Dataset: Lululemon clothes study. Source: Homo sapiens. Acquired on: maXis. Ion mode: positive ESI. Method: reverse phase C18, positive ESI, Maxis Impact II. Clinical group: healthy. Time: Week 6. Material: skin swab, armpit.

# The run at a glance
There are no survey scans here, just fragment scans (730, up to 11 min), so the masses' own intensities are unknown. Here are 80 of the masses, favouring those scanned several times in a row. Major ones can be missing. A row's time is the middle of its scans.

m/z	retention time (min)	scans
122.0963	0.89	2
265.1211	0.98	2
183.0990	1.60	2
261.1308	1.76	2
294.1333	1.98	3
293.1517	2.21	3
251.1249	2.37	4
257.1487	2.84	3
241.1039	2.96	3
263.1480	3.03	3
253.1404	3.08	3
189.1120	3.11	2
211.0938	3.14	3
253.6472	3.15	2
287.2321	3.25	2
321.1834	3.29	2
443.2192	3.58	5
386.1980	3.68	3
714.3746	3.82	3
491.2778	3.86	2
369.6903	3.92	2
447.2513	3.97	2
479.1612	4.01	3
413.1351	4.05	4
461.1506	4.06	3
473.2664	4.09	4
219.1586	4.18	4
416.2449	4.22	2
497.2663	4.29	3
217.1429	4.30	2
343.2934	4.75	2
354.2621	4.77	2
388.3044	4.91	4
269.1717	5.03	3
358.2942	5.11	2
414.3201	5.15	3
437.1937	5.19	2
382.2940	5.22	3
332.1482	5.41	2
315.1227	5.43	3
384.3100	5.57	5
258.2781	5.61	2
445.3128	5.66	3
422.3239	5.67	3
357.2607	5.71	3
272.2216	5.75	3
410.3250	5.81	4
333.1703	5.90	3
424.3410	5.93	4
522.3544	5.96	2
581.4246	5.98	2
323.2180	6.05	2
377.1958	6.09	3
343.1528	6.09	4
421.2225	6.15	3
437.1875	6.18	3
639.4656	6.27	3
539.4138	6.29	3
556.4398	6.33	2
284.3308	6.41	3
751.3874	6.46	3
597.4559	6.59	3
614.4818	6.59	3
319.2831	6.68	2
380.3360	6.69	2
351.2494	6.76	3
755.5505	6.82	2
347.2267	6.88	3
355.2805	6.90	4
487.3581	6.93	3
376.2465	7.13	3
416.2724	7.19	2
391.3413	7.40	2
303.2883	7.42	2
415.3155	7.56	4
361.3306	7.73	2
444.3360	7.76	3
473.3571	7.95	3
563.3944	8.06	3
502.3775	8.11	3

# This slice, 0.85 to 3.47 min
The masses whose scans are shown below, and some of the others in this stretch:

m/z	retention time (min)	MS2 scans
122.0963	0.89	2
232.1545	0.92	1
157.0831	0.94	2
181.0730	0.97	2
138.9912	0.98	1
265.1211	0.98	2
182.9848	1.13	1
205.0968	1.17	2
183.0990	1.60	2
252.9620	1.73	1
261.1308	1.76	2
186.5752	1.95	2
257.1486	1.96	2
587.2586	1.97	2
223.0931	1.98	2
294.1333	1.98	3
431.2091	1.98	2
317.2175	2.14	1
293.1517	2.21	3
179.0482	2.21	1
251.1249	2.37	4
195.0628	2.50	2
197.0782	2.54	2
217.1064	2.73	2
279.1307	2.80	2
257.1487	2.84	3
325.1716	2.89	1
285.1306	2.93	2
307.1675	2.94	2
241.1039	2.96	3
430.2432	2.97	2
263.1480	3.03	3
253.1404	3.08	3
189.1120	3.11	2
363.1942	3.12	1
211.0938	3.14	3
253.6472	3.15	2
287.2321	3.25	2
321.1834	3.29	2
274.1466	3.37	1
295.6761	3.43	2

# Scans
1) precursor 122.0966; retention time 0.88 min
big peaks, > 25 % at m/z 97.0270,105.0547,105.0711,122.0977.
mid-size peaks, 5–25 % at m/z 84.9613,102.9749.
Ion formula C8H12N+; adduct and structure open.

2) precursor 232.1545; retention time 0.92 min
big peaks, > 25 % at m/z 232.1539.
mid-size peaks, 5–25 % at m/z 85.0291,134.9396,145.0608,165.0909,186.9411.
Ion formula C11H22NO4+; adduct and structure open. This scan alone may not settle the call.

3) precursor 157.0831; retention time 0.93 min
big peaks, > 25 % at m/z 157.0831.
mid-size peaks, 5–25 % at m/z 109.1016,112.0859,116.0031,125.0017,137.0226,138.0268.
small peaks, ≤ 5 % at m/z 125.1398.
Tentative composition C6H14NaO3+. This scan alone may not settle the call.

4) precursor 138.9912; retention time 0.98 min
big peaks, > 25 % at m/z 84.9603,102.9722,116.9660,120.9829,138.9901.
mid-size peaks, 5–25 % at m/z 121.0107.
Reads as inorganic or metal-containing ion. (p = 0.80)

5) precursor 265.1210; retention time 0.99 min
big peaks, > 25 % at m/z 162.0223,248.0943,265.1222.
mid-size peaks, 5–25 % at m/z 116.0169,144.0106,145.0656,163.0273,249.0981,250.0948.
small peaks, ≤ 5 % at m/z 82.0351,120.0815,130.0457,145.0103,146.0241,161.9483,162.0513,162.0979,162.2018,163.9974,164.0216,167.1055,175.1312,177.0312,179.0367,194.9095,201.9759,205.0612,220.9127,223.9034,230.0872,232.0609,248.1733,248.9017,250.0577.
Tentative composition C10H21N2O4S+. (p = 0.80).
Assigned peaks:
  m/z 265.1222 C10H21N2O4S+ (precursor)
  m/z 248.0943 C10H18NO4S+ loss of NH3
  m/z 230.0872 C10H16NO3S+ loss of H2O + NH3
  m/z 162.0223 C5H8NO3S+ loss of C5H13NO
  m/z 145.0656 C10H9O+
  m/z 144.0106 C5H6NO2S+
  m/z 116.0169 C4H6NOS+ loss of C6H15NO3

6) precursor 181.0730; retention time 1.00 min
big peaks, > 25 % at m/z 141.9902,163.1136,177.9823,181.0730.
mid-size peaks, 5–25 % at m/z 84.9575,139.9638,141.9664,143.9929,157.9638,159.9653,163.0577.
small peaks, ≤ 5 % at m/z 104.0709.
Tentative composition C7H9N4O2+. This scan alone may not settle the call. Much of the strong signal is not assigned to this ion.

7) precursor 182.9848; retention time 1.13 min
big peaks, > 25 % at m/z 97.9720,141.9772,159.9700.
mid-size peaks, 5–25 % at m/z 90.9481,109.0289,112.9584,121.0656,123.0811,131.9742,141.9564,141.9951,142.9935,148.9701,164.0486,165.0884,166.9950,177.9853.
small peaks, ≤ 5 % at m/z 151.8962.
Reads as inorganic or metal-containing ion. This scan alone may not settle the call. (p = 0.77)

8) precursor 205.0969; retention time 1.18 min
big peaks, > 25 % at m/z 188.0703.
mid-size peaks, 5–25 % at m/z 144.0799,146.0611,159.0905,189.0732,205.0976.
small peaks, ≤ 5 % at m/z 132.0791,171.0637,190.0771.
[M+H]+ of C11H12N2O2, probably Tryptophan, NC(Cc1c[nH]c2ccccc12)C(=O)O. (p = 0.83). Likely class: Indoles and derivatives.
Structure candidates for C11H12N2O2 [M+H]+, most likely first:
  Tryptophan, NC(Cc1c[nH]c2ccccc12)C(=O)O: 83%
  not listed: 17%
Assigned peaks:
  m/z 205.0976 C11H13N2O2+ (precursor)
  m/z 188.0703 C11H10NO2+ loss of NH3
  m/z 159.0905 C10H11N2+ tryptophan immonium
  m/z 146.0611 C9H8NO+ loss of C2H5NO
  m/z 144.0799 C10H10N+ loss of CH3NO2

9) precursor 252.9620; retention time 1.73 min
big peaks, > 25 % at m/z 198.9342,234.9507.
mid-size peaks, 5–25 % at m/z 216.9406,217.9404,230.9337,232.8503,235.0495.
Reads as inorganic or metal-containing ion. (p = 0.80)

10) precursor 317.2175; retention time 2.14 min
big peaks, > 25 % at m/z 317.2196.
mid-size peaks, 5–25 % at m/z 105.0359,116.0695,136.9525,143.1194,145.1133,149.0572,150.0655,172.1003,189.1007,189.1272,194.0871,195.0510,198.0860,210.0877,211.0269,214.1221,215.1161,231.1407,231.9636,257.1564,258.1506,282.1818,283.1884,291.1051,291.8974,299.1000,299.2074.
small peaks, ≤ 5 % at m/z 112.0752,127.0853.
Losses from the precursor: H2O to 299.2074, H2O + NH3 to 282.1818. By mass alone: 116.0695 C5H10NO2+.

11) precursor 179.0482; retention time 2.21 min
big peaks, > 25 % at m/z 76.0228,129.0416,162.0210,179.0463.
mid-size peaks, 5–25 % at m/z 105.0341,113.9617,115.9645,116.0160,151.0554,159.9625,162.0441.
[M+H]+ of C5H10N2O3S; a weak lead is Cys-gly, NC(CS)C(=O)NCC(=O)O or something close to it. (p = 0.63).
Assigned peaks:
  m/z 162.0210 C5H8NO3S+ loss of NH3
  m/z 151.0554 C4H11N2O2S+ loss of CO
  m/z 116.0160 C4H6NOS+ loss of CH5NO2
  m/z 76.0228 C2H6NS+ loss of C3H5NO3

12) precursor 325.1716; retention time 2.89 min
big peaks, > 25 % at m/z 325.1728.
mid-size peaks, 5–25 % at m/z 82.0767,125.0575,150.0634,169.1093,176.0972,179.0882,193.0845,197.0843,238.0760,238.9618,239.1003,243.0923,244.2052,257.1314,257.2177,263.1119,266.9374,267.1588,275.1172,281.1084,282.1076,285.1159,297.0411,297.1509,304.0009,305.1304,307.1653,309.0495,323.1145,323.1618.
Tentative composition C14H26N2NaO5+. Another ion of the same compound would help confirm this.

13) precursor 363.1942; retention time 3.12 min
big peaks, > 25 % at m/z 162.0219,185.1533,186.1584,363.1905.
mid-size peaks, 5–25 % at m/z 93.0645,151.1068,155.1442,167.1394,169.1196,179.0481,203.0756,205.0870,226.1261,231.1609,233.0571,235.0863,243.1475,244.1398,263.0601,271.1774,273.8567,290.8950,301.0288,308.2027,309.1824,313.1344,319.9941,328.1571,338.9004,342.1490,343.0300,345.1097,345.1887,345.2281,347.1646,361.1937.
Losses from the precursor: H2O + NH3 to 328.1571. Tentative formulas, best first: C16H31N2O5S+, score 0.24.

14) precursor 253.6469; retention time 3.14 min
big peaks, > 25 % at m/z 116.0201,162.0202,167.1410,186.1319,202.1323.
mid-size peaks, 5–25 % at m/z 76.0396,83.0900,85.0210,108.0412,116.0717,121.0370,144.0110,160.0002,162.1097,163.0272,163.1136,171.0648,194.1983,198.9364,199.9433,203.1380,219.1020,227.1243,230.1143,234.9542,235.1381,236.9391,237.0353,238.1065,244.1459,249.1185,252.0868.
Unassigned.

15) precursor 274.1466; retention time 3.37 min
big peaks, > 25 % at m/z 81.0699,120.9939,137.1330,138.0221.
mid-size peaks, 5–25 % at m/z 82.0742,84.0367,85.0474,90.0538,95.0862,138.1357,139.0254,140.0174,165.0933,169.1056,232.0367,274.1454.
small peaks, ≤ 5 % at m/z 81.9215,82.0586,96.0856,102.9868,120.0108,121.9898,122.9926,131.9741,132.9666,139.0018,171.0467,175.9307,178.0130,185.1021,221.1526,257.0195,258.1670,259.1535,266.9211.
Likely formula C13H23NO3S ([M+H]+, ion C13H24NO3S+). (p = 0.96). Likely class: Prenol lipids.
Structure candidates for C13H23NO3S [M+H]+, most likely first:
  CC1(C)C2CCC1(C)C(NC(=O)CS(C)(=O)=O)C2 (in silico): 14%
  not listed: 86%
Assigned peaks:
  m/z 274.1454 C13H24NO3S+ (precursor)
  m/z 169.1056 C10H17S+ loss of C3H7NO3
  m/z 165.0933 C7H17O2S+ loss of C6H7NO
  m/z 140.0174 C6H6NOS+
  m/z 138.0221 C3H8NO3S+ loss of C10H16
  m/z 137.1330 C10H17+ loss of C3H7NO3S
  m/z 121.9898 C2H4NO3S+ loss of C11H20
  m/z 120.0108 C3H6NO2S+ loss of C10H18O
  m/z 95.0862 C7H11+ loss of C6H13NO3S
  m/z 90.0538 C3H8NO2+ loss of C10H16OS
  m/z 81.0699 C6H9+ loss of C7H15NO3S

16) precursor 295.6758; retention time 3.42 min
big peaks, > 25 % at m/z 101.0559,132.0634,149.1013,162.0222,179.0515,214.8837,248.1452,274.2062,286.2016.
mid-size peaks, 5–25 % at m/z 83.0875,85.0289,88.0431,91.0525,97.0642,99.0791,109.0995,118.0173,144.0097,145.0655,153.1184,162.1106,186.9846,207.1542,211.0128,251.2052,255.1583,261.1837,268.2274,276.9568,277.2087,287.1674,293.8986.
By mass alone: 85.0289 C4H5O2+, 83.0875 C6H11+.

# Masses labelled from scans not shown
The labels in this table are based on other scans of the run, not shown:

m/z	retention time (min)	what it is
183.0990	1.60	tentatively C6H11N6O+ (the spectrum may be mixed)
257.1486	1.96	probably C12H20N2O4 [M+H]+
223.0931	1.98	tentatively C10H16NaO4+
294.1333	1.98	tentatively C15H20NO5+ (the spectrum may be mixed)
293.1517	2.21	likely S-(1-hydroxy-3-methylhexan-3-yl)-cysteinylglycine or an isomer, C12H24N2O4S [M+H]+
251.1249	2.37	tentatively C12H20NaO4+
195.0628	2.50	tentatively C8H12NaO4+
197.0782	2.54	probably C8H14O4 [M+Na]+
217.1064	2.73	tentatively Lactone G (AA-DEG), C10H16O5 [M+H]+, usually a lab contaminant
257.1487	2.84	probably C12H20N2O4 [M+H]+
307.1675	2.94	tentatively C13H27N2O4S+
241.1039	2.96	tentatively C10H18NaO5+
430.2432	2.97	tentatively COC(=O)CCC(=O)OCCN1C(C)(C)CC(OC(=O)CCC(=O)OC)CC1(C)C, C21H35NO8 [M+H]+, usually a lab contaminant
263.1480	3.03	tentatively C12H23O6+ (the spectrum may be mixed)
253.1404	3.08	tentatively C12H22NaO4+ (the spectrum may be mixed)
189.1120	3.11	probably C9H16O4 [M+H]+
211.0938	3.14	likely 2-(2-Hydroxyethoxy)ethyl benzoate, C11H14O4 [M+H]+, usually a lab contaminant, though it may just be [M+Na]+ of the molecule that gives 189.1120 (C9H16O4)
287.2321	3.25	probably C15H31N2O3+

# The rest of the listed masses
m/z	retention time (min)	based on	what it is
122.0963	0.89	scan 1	probably C8H12N+
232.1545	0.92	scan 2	probably C11H22NO4+
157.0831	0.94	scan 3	tentatively C6H14NaO3+
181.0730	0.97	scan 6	tentatively C7H9N4O2+ (the spectrum may be mixed)
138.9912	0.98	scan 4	probably an inorganic or metal-containing ion
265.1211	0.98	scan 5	tentatively C10H21N2O4S+
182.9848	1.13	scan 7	probably an inorganic or metal-containing ion
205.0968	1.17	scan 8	likely Tryptophan, C11H12N2O2 [M+H]+
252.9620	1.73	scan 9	probably an inorganic or metal-containing ion
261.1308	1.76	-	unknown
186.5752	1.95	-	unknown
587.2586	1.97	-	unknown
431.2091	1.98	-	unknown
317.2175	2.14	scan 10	unknown
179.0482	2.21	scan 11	tentatively Cys-gly or an isomer, C5H10N2O3S [M+H]+
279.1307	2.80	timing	probably [M+Na]+ of the molecule that gives 257.1487 (C12H20N2O4)
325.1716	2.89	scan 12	tentatively C14H26N2NaO5+
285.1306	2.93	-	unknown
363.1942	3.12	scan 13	unknown
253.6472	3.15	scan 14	unknown
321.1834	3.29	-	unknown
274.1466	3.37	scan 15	probably C13H23NO3S [M+H]+
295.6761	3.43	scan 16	unknown

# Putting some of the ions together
- At 2.84 min, 2 masses probably come from one molecule, C12H20N2O4: 257.1487 [M+H]+ and 279.1307 [M+Na]+.